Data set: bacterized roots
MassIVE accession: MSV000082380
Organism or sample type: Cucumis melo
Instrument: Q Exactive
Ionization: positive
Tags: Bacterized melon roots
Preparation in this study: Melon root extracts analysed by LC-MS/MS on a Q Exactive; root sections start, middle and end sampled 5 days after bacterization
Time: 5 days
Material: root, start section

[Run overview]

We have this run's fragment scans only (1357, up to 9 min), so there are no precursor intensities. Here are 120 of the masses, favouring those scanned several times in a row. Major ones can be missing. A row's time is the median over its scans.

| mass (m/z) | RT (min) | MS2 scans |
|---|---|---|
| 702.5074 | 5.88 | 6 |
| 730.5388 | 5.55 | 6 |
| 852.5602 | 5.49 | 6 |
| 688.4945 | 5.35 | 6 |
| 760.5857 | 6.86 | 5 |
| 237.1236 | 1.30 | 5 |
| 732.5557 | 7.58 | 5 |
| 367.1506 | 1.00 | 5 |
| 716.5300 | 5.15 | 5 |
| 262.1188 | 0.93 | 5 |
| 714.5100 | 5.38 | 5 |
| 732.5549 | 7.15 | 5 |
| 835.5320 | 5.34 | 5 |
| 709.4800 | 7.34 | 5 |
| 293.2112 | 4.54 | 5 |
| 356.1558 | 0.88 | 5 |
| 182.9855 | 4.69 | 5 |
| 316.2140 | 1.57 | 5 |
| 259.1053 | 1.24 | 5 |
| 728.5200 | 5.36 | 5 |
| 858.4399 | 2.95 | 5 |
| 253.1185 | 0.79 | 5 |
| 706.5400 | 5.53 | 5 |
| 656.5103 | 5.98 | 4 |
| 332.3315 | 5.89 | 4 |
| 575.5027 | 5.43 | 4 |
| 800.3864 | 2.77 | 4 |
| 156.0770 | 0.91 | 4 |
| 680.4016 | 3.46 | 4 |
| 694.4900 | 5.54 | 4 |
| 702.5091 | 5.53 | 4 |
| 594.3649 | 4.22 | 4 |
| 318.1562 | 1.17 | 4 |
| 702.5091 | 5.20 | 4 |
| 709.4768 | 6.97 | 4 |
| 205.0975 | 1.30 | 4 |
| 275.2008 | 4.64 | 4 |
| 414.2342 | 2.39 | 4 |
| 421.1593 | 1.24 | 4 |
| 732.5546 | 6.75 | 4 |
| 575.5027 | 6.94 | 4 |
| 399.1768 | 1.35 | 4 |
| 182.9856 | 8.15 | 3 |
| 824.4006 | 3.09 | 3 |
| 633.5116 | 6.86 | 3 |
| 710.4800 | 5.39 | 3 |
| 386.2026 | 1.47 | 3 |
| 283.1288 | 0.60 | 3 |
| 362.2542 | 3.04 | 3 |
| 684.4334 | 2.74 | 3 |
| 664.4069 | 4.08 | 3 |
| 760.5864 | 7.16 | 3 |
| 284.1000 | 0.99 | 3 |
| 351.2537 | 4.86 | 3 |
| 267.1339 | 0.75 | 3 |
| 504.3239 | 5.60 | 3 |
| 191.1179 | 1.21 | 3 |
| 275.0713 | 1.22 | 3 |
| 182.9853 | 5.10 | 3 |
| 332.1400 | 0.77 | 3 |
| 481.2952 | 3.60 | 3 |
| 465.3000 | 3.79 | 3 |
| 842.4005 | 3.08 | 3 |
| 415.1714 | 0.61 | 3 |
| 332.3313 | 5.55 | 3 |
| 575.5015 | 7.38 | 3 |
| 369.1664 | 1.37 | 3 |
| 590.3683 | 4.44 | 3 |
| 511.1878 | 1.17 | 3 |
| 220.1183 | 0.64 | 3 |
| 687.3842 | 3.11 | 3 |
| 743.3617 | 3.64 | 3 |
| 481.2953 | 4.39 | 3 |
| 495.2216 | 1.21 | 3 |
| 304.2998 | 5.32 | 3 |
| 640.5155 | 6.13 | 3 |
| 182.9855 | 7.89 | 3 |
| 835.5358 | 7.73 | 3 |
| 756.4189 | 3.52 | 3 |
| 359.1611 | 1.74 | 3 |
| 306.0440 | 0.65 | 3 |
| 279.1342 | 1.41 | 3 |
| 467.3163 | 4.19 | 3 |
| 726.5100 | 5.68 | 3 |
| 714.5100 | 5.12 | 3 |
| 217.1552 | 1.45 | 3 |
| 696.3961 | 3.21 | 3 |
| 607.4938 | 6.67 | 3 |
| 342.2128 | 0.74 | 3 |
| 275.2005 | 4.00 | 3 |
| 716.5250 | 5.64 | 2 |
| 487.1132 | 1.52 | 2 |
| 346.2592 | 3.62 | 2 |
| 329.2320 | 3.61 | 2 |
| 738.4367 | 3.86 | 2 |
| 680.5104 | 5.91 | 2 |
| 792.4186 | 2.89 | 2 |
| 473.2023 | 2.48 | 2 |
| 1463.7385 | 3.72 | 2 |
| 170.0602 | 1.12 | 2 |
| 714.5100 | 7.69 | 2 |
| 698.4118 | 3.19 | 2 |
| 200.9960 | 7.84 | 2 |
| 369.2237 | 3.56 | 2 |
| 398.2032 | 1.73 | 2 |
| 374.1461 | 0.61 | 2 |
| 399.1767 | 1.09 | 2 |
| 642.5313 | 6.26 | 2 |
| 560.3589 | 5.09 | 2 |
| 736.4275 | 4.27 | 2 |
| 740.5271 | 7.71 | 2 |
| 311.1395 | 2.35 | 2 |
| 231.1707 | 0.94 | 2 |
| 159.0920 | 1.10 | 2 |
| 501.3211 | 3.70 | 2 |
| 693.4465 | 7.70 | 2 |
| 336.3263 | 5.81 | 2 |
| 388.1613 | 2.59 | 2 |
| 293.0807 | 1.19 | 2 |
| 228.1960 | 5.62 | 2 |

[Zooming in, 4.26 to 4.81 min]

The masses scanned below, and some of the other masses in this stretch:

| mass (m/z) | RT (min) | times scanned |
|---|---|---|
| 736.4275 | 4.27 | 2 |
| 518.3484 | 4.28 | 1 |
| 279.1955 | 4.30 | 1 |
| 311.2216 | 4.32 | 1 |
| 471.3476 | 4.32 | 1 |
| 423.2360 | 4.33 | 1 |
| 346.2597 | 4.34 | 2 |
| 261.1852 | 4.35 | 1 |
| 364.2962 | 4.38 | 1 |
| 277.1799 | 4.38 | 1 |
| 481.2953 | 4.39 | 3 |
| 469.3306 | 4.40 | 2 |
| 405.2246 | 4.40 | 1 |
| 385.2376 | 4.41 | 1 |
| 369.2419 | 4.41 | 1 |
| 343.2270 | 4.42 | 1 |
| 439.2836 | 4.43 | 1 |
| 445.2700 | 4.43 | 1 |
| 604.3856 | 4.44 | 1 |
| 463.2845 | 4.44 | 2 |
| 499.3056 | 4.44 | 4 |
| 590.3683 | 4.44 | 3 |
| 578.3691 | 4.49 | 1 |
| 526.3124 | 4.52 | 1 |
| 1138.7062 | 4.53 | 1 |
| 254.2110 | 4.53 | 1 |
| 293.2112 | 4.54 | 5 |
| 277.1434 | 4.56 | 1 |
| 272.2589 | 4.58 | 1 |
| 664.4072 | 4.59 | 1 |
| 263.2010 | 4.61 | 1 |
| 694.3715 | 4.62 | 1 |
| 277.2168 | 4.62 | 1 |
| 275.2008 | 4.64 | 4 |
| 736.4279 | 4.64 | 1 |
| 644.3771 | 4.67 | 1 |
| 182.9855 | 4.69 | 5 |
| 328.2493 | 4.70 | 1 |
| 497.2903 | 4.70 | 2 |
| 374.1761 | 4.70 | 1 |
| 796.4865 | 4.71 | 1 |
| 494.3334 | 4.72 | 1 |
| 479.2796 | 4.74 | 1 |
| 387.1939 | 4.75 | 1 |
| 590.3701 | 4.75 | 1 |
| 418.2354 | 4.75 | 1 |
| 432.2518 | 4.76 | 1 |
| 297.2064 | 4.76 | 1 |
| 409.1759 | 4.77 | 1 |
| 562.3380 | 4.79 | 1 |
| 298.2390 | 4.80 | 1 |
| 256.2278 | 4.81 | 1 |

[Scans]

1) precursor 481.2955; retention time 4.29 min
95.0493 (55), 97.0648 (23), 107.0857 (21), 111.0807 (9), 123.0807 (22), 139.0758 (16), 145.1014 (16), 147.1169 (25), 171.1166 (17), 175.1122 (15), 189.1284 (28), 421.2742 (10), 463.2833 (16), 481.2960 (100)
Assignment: The ion is C30H41O5+.
Assigned peaks: 95.0493: C6H7O+; 97.0648: C6H9O+; 107.0857: C8H11+; 111.0807: C7H11O+; 123.0807: C8H11O+; 139.0758: C8H11O2+; 145.1014: C11H13+; 147.1169: C11H15+; 171.1166: C13H15+; 175.1122: C12H15O+; 189.1284: C13H17O+; 421.2742: C28H37O3+ (loss of C2H4O2); 463.2833: C30H39O4+ (loss of H2O); 481.2960: C30H41O5+ (precursor)

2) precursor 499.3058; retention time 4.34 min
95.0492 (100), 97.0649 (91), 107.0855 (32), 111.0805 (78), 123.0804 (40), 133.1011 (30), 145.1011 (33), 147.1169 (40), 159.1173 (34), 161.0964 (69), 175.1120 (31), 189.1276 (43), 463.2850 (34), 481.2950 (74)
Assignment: The ion is C30H43O6+.
Assigned peaks: 95.0492: C6H7O+; 97.0649: C6H9O+; 107.0855: C8H11+; 111.0805: C7H11O+; 123.0804: C8H11O+; 133.1011: C10H13+; 145.1011: C11H13+; 147.1169: C11H15+; 159.1173: C12H15+; 161.0964: C11H13O+; 175.1120: C12H15O+; 189.1276: C13H17O+; 463.2850: C30H39O4+ (loss of 2 H2O); 481.2950: C30H41O5+ (loss of H2O)

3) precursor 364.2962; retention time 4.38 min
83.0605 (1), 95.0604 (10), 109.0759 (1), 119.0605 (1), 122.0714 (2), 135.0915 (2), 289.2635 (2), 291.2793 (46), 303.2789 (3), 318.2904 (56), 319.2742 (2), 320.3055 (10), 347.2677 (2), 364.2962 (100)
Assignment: The ion is C21H38N3O2+.
Assigned peaks: 95.0604: C5H7N2+; 289.2635: C19H33N2+ (loss of C2H5NO2); 291.2793: C19H35N2+ (loss of C2H3NO2); 303.2789: C20H35N2+ (loss of CH3NO2); 318.2904: C20H36N3+ (loss of CH2O2); 320.3055: C20H38N3+ (loss of CO2); 364.2962: C21H38N3O2+ (precursor)
Candidates for C21H37N3O2 [M+H]+, with the chance of each: CCCCCCCCCCCCCCC1NC(C(=O)O)Cc2[nH]cnc21 (in silico), p=0.14; none of these, p=0.86

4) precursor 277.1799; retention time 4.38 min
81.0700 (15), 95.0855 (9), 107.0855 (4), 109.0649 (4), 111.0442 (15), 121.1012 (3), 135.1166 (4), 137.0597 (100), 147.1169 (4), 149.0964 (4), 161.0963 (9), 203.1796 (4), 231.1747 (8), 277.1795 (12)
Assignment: The ion is C17H25O3+.
Assigned peaks: 81.0700: C6H9+ (loss of C11H16O3); 95.0855: C7H11+ (loss of C10H14O3); 109.0649: C7H9O+ (loss of C10H16O2); 111.0442: C6H7O2+ (loss of C11H18O); 135.1166: C10H15+ (loss of C7H10O3); 137.0597: C8H9O2+ (loss of C9H16O); 147.1169: C11H15+ (loss of C6H10O3); 161.0963: C11H13O+ (loss of C6H12O2); 231.1747: C16H23O+ (loss of CH2O2); 277.1795: C17H25O3+ (precursor)

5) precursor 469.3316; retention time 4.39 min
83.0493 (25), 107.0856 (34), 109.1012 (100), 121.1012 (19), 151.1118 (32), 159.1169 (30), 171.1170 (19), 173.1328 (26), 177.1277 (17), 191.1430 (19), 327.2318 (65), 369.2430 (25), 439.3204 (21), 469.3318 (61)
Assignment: The ion is C30H45O4+.
Assigned peaks: 83.0493: C5H7O+; 107.0856: C8H11+; 109.1012: C8H13+; 151.1118: C10H15O+; 159.1169: C12H15+; 171.1170: C13H15+; 173.1328: C13H17+; 177.1277: C12H17O+; 191.1430: C13H19O+; 327.2318: C22H31O2+ (loss of C8H14O2); 369.2430: C24H33O3+ (loss of C6H12O); 439.3204: C29H43O3+ (loss of CH2O); 469.3318: C30H45O4+ (precursor)

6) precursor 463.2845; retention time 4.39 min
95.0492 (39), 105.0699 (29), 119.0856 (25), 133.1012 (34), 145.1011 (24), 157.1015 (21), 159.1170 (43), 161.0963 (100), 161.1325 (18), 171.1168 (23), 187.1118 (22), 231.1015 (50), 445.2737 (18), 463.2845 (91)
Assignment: The ion is C30H39O4+.
Assigned peaks: 95.0492: C6H7O+; 105.0699: C8H9+; 119.0856: C9H11+; 133.1012: C10H13+; 145.1011: C11H13+; 157.1015: C12H13+; 159.1170: C12H15+; 161.0963: C11H13O+; 161.1325: C12H17+; 171.1168: C13H15+; 187.1118: C13H15O+; 231.1015: C14H15O3+; 445.2737: C30H37O3+ (loss of H2O); 463.2845: C30H39O4+ (precursor)

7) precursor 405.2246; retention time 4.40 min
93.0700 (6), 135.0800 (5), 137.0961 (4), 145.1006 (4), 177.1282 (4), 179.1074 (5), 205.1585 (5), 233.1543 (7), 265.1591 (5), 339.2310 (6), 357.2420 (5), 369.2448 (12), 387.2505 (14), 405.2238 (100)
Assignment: Tentative composition C21H34NaO6+. Another ion of the same compound would help confirm this.
Assigned peaks: 93.0700: C7H9+; 135.0800: C9H11O+; 137.0961: C9H13O+; 145.1006: C11H13+; 177.1282: C12H17O+; 179.1074: C11H15O2+; 205.1585: C14H21O+; 233.1543: C15H21O2+ (loss of C6H13NaO4); 265.1591: C19H21O+; 405.2238: C21H34NaO6+ (precursor)

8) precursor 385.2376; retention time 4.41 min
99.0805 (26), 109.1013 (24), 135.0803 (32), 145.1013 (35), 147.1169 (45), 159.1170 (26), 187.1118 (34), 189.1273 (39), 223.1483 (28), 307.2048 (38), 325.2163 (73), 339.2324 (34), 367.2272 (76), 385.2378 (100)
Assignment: Tentative composition C24H33O4+.
Assigned peaks: 99.0805: C6H11O+; 109.1013: C8H13+; 135.0803: C9H11O+; 145.1013: C11H13+; 147.1169: C11H15+; 159.1170: C12H15+; 187.1118: C13H15O+ (loss of C11H18O3); 189.1273: C13H17O+ (loss of C11H16O3); 223.1483: C17H19+ (loss of C7H14O4); 307.2048: C22H27O+ (loss of C2H6O3); 325.2163: C22H29O2+ (loss of C2H4O2); 339.2324: C23H31O2+ (loss of CH2O2); 367.2272: C24H31O3+ (loss of H2O); 385.2378: C24H33O4+ (precursor)

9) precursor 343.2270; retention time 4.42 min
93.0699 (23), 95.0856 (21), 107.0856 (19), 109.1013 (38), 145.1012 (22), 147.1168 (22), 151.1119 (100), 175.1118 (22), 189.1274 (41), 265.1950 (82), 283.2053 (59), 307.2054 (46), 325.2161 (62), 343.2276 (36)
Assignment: The ion is C22H31O3+.
Assigned peaks: 93.0699: C7H9+; 95.0856: C7H11+; 107.0856: C8H11+; 109.1013: C8H13+; 145.1012: C11H13+ (loss of C11H18O3); 147.1168: C11H15+ (loss of C11H16O3); 151.1119: C10H15O+ (loss of C12H16O2); 175.1118: C12H15O+ (loss of C10H16O2); 189.1274: C13H17O+ (loss of C9H14O2); 265.1950: C20H25+ (loss of C2H6O3); 283.2053: C20H27O+ (loss of C2H4O2); 307.2054: C22H27O+ (loss of 2 H2O); 325.2161: C22H29O2+ (loss of H2O); 343.2276: C22H31O3+ (precursor)

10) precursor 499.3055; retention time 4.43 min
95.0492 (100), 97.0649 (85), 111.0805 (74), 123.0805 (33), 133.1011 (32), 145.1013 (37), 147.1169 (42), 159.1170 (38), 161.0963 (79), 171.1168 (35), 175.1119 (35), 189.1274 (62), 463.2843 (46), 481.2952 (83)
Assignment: The ion is C30H43O6+.
Assigned peaks: 95.0492: C6H7O+; 97.0649: C6H9O+; 111.0805: C7H11O+; 123.0805: C8H11O+; 133.1011: C10H13+; 145.1013: C11H13+; 147.1169: C11H15+; 159.1170: C12H15+; 161.0963: C11H13O+; 171.1168: C13H15+; 175.1119: C12H15O+; 189.1274: C13H17O+; 463.2843: C30H39O4+ (loss of 2 H2O); 481.2952: C30H41O5+ (loss of H2O)

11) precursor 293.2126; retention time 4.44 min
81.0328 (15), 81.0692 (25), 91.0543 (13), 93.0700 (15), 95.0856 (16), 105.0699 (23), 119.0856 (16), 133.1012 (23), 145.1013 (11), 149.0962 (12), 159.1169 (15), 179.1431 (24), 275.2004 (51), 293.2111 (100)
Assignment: The ion is C18H29O3+.
Assigned peaks: 81.0328: C5H5O+; 81.0692: C6H9+; 91.0543: C7H7+; 93.0700: C7H9+; 95.0856: C7H11+ (loss of C11H18O3); 105.0699: C8H9+ (loss of C10H20O3); 119.0856: C9H11+ (loss of C9H18O3); 133.1012: C10H13+ (loss of C8H16O3); 145.1013: C11H13+ (loss of C7H16O3); 149.0962: C10H13O+ (loss of C8H16O2); 159.1169: C12H15+ (loss of C6H14O3); 179.1431: C12H19O+ (loss of C6H10O2); 275.2004: C18H27O2+ (loss of H2O); 293.2111: C18H29O3+ (precursor)

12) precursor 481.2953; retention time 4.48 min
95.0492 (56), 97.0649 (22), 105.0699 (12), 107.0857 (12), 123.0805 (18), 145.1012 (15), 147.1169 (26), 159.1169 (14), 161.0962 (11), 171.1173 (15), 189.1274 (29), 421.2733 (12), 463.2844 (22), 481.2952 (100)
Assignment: The ion is C30H41O5+. Possibly formed in the source.
Assigned peaks: 95.0492: C6H7O+; 97.0649: C6H9O+; 105.0699: C8H9+; 107.0857: C8H11+; 123.0805: C8H11O+; 145.1012: C11H13+; 147.1169: C11H15+; 159.1169: C12H15+; 161.0962: C11H13O+; 171.1173: C13H15+; 189.1274: C13H17O+; 421.2733: C28H37O3+ (loss of C2H4O2); 463.2844: C30H39O4+ (loss of H2O); 481.2952: C30H41O5+ (precursor)

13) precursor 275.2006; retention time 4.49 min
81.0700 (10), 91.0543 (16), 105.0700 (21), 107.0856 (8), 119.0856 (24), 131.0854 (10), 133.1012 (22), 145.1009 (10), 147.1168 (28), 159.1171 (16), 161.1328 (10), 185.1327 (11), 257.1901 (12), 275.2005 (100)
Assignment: The ion is C18H27O2+.
Assigned peaks: 81.0700: C6H9+ (loss of C12H18O2); 91.0543: C7H7+ (loss of C11H20O2); 105.0700: C8H9+ (loss of C10H18O2); 107.0856: C8H11+ (loss of C10H16O2); 119.0856: C9H11+ (loss of C9H16O2); 131.0854: C10H11+ (loss of C8H16O2); 133.1012: C10H13+ (loss of C8H14O2); 145.1009: C11H13+ (loss of C7H14O2); 147.1168: C11H15+ (loss of C7H12O2); 159.1171: C12H15+ (loss of C6H12O2); 161.1328: C12H17+ (loss of C6H10O2); 185.1327: C14H17+ (loss of C4H10O2); 257.1901: C18H25O+ (loss of H2O); 275.2005: C18H27O2+ (precursor)

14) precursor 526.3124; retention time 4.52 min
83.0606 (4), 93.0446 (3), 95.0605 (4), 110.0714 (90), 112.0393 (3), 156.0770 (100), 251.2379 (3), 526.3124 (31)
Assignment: Tentative formulas, best first: C26H44N3O8+ 0.35. Fragments with one fitting formula: 110.0714 C5H8N3+. Often a marker: 110.0714 (histidine immonium); isomers are possible.

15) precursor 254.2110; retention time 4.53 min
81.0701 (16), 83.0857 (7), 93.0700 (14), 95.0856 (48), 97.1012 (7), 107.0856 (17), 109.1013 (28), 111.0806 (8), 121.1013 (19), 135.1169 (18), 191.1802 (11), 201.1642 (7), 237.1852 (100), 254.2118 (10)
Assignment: The ion is C15H28NO2+.
Assigned peaks: 81.0701: C6H9+ (loss of C9H19NO2); 83.0857: C6H11+ (loss of C9H17NO2); 93.0700: C7H9+ (loss of C8H19NO2); 95.0856: C7H11+ (loss of C8H17NO2); 97.1012: C7H13+ (loss of C8H15NO2); 107.0856: C8H11+ (loss of C7H17NO2); 109.1013: C8H13+ (loss of C7H15NO2); 111.0806: C7H11O+ (loss of C8H17NO); 135.1169: C10H15+ (loss of C5H13NO2); 191.1802: C14H23+ (loss of CH5NO2); 201.1642: C15H21+ (loss of 2 H2O + NH3); 237.1852: C15H25O2+ (loss of NH3); 254.2118: C15H28NO2+ (precursor)

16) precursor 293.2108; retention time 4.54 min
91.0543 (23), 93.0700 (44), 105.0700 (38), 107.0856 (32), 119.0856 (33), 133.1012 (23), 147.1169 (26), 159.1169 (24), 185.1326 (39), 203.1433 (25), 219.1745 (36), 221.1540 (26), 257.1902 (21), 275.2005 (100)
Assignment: The ion is C18H29O3+.
Assigned peaks: 91.0543: C7H7+; 93.0700: C7H9+; 105.0700: C8H9+ (loss of C10H20O3); 107.0856: C8H11+ (loss of C10H18O3); 119.0856: C9H11+ (loss of C9H18O3); 133.1012: C10H13+ (loss of C8H16O3); 147.1169: C11H15+ (loss of C7H14O3); 159.1169: C12H15+ (loss of C6H14O3); 203.1433: C14H19O+ (loss of C4H10O2); 219.1745: C15H23O+ (loss of C3H6O2); 221.1540: C14H21O2+ (loss of C4H8O); 257.1902: C18H25O+ (loss of 2 H2O); 275.2005: C18H27O2+ (loss of H2O)

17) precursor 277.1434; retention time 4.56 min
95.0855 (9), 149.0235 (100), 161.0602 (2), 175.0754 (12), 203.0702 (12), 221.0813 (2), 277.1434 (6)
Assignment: C16H21O4+; most likely C16H20O4 as [M+H]+. No structure assigned.
Assigned peaks: 95.0855: C7H11+ (loss of C9H10O4); 149.0235: C8H5O3+ (loss of C8H16O); 175.0754: C11H11O2+ (loss of C5H10O2); 203.0702: C12H11O3+ (loss of C4H10O); 277.1434: C16H21O4+ (precursor)

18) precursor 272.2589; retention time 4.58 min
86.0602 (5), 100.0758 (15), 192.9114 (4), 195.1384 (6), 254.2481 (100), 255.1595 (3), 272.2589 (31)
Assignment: C16H34NO2+; most likely C16H33NO2 as [M+H]+. No structure assigned.
Assigned peaks: 86.0602: C4H8NO+ (loss of C12H26O); 100.0758: C5H10NO+ (loss of C11H24O); 254.2481: C16H32NO+ (loss of H2O); 272.2589: C16H34NO2+ (precursor)
Candidates for C16H33NO2 [M+H]+, with the chance of each: CCCCCCCCCCCCN1CCOC(O)C1 (in silico), p=0.11; none of these, p=0.89

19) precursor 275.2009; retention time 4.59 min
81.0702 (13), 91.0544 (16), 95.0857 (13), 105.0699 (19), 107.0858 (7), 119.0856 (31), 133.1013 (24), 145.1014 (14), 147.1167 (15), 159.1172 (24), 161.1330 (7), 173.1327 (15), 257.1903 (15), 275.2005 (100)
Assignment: The ion is C18H27O2+. Class: Fatty Acyls.
Assigned peaks: 81.0702: C6H9+ (loss of C12H18O2); 91.0544: C7H7+ (loss of C11H20O2); 95.0857: C7H11+ (loss of C11H16O2); 105.0699: C8H9+ (loss of C10H18O2); 107.0858: C8H11+ (loss of C10H16O2); 119.0856: C9H11+ (loss of C9H16O2); 133.1013: C10H13+ (loss of C8H14O2); 145.1014: C11H13+ (loss of C7H14O2); 147.1167: C11H15+ (loss of C7H12O2); 159.1172: C12H15+ (loss of C6H12O2); 161.1330: C12H17+ (loss of C6H10O2); 173.1327: C13H17+ (loss of C5H10O2); 257.1903: C18H25O+ (loss of H2O); 275.2005: C18H27O2+ (precursor)

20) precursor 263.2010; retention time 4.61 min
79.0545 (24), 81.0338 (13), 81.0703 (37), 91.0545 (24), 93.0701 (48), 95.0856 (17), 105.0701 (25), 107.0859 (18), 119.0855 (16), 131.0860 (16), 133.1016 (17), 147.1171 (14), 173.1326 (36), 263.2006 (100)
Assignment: The ion is C17H27O2+.
Assigned peaks: 79.0545: C6H7+ (loss of C11H20O2); 81.0338: C5H5O+ (loss of C12H22O); 81.0703: C6H9+ (loss of C11H18O2); 91.0545: C7H7+ (loss of C10H20O2); 93.0701: C7H9+ (loss of C10H18O2); 95.0856: C7H11+ (loss of C10H16O2); 105.0701: C8H9+ (loss of C9H18O2); 107.0859: C8H11+ (loss of C9H16O2); 119.0855: C9H11+ (loss of C8H16O2); 131.0860: C10H11+ (loss of C7H16O2); 133.1016: C10H13+ (loss of C7H14O2); 147.1171: C11H15+ (loss of C6H12O2); 173.1326: C13H17+ (loss of C4H10O2); 263.2006: C17H27O2+ (precursor)

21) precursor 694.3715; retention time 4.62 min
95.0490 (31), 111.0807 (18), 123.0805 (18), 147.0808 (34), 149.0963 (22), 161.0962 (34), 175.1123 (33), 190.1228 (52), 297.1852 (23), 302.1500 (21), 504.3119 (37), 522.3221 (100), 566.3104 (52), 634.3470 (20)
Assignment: Fragments with one fitting formula: 149.0963 C10H13O+, 111.0807 C7H11O+.

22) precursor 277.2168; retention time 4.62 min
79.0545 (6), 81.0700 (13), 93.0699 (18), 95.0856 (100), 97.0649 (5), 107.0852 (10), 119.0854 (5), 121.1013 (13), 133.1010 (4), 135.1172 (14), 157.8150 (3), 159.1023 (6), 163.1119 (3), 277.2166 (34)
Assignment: The ion is C18H29O2+.
Assigned peaks: 79.0545: C6H7+ (loss of C12H22O2); 81.0700: C6H9+ (loss of C12H20O2); 93.0699: C7H9+ (loss of C11H20O2); 95.0856: C7H11+ (loss of C11H18O2); 97.0649: C6H9O+ (loss of C12H20O); 107.0852: C8H11+ (loss of C10H18O2); 119.0854: C9H11+ (loss of C9H18O2); 133.1010: C10H13+ (loss of C8H16O2); 135.1172: C10H15+ (loss of C8H14O2); 277.2166: C18H29O2+ (precursor)

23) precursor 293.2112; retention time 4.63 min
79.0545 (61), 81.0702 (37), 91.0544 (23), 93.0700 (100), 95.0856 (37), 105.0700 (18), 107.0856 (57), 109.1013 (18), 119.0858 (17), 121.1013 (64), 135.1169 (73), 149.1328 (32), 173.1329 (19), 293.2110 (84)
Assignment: The ion is C18H29O3+. Class: Fatty Acyls.
Assigned peaks: 79.0545: C6H7+; 81.0702: C6H9+; 91.0544: C7H7+; 93.0700: C7H9+; 95.0856: C7H11+ (loss of C11H18O3); 105.0700: C8H9+ (loss of C10H20O3); 107.0856: C8H11+ (loss of C10H18O3); 109.1013: C8H13+ (loss of C10H16O3); 119.0858: C9H11+ (loss of C9H18O3); 135.1169: C10H15+ (loss of C8H14O3); 149.1328: C11H17+ (loss of C7H12O3); 173.1329: C13H17+ (loss of C5H12O3); 293.2110: C18H29O3+ (precursor)

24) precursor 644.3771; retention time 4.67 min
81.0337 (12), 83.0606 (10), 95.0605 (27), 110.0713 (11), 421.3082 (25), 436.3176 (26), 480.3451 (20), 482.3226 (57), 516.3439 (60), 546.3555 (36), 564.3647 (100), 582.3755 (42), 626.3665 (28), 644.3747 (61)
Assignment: Tentative formulas, best first: C31H54N3O11+ 0.09. Losses from the precursor: H2O to 626.3665, C6H10O5 to 482.3226. Fragments with one fitting formula: 110.0713 C5H8N3+, 95.0605 C5H7N2+, 83.0606 C4H7N2+, 81.0337 C5H5O+.

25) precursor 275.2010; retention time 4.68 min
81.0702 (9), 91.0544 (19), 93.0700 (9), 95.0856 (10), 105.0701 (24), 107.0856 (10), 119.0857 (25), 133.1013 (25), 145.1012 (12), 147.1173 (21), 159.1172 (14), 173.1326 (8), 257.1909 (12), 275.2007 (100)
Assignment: The ion is C18H27O2+. Class: Fatty Acyls.
Assigned peaks: 81.0702: C6H9+ (loss of C12H18O2); 91.0544: C7H7+ (loss of C11H20O2); 93.0700: C7H9+ (loss of C11H18O2); 95.0856: C7H11+ (loss of C11H16O2); 105.0701: C8H9+ (loss of C10H18O2); 107.0856: C8H11+ (loss of C10H16O2); 119.0857: C9H11+ (loss of C9H16O2); 133.1013: C10H13+ (loss of C8H14O2); 145.1012: C11H13+ (loss of C7H14O2); 147.1173: C11H15+ (loss of C7H12O2); 159.1172: C12H15+ (loss of C6H12O2); 173.1326: C13H17+ (loss of C5H10O2); 257.1909: C18H25O+ (loss of H2O); 275.2007: C18H27O2+ (precursor)

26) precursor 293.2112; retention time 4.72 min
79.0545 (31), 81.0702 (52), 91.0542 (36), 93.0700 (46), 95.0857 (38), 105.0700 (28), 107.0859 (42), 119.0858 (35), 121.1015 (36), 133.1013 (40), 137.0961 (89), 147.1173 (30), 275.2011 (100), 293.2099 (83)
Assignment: The ion is C18H29O3+.
Assigned peaks: 79.0545: C6H7+; 81.0702: C6H9+; 91.0542: C7H7+; 93.0700: C7H9+; 95.0857: C7H11+ (loss of C11H18O3); 105.0700: C8H9+ (loss of C10H20O3); 107.0859: C8H11+ (loss of C10H18O3); 119.0858: C9H11+ (loss of C9H18O3); 133.1013: C10H13+ (loss of C8H16O3); 137.0961: C9H13O+ (loss of C9H16O2); 147.1173: C11H15+ (loss of C7H14O3); 275.2011: C18H27O2+ (loss of H2O); 293.2099: C18H29O3+ (precursor)

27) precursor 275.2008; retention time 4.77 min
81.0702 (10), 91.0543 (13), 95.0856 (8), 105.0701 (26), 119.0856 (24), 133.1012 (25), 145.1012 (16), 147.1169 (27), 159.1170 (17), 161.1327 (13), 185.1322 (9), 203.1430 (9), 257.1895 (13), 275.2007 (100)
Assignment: The ion is C18H27O2+.
Assigned peaks: 81.0702: C6H9+ (loss of C12H18O2); 91.0543: C7H7+ (loss of C11H20O2); 95.0856: C7H11+ (loss of C11H16O2); 105.0701: C8H9+ (loss of C10H18O2); 119.0856: C9H11+ (loss of C9H16O2); 133.1012: C10H13+ (loss of C8H14O2); 145.1012: C11H13+ (loss of C7H14O2); 147.1169: C11H15+ (loss of C7H12O2); 159.1170: C12H15+ (loss of C6H12O2); 161.1327: C12H17+ (loss of C6H10O2); 185.1322: C14H17+ (loss of C4H10O2); 203.1430: C14H19O+ (loss of C4H8O); 257.1895: C18H25O+ (loss of H2O); 275.2007: C18H27O2+ (precursor)

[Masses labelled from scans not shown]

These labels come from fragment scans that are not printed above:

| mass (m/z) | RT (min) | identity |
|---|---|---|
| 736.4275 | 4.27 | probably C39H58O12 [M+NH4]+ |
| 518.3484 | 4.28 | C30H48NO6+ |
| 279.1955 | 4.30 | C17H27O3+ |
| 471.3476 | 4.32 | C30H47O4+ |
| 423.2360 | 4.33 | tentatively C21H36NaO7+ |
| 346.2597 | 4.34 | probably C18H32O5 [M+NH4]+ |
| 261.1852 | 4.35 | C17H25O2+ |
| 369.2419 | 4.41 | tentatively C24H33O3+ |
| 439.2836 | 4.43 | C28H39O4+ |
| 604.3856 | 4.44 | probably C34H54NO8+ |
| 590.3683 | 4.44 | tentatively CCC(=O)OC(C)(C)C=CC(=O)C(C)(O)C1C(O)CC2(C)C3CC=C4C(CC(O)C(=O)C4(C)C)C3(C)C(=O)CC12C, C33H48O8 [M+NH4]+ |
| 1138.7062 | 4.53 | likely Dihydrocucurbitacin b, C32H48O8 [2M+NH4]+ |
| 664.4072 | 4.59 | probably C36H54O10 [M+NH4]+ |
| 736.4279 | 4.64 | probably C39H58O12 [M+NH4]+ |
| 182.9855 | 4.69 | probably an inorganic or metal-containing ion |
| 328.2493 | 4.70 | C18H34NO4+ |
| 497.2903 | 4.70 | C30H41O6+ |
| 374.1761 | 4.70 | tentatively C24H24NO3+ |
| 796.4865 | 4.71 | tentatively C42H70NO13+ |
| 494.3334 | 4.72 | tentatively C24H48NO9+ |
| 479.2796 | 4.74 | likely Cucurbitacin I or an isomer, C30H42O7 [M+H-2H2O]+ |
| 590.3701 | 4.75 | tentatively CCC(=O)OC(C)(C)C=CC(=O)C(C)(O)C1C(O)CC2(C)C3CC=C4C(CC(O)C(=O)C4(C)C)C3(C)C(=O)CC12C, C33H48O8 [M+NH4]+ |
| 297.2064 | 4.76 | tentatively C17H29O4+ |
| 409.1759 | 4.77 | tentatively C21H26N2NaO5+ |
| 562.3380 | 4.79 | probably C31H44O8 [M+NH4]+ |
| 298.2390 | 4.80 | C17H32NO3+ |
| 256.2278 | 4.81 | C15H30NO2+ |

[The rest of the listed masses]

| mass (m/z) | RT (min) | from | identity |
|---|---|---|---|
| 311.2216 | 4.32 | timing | probably [M+H-H2O]+ of the molecule that gives 346.2597 (C18H32O5) |
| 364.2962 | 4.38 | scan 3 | C21H38N3O2+ |
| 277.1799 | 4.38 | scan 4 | C17H25O3+ |
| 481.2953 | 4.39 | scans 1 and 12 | C30H41O5+ |
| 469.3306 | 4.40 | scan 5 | C30H45O4+ |
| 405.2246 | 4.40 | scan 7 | tentatively C21H34NaO6+ |
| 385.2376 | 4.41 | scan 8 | tentatively C24H33O4+ |
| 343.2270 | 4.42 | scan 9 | C22H31O3+ |
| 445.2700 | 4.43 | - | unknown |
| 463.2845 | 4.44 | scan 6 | C30H39O4+ |
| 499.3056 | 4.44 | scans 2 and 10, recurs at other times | C30H43O6+ (perhaps background, or a peak's tail) |
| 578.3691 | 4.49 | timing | probably [M+NH4]+ of the molecule that gives 1138.7062 (likely Dihydrocucurbitacin b) |
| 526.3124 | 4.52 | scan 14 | unknown |
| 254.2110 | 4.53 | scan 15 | C15H28NO2+ |
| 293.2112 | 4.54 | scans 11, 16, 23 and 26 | C18H29O3+ |
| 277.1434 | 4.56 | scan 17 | probably C16H20O4 [M+H]+ |
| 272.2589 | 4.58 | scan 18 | probably C16H33NO2 [M+H]+ |
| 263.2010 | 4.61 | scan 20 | C17H27O2+ |
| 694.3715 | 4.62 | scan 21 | unknown |
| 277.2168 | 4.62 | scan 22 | C18H29O2+ |
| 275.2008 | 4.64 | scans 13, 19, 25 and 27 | C18H27O2+ |
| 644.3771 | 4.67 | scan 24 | unknown |
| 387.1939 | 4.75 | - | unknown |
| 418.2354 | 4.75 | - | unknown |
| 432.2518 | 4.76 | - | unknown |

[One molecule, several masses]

- At 4.34 min, 2 masses probably come from one molecule, C18H32O5: 346.2597 [M+NH4]+ and 311.2216 [M+H-H2O]+.
- At 4.53 min, 2 masses probably come from one molecule, likely Dihydrocucurbitacin b (C32H48O8): 1138.7062 [2M+NH4]+ and 578.3691 [M+NH4]+.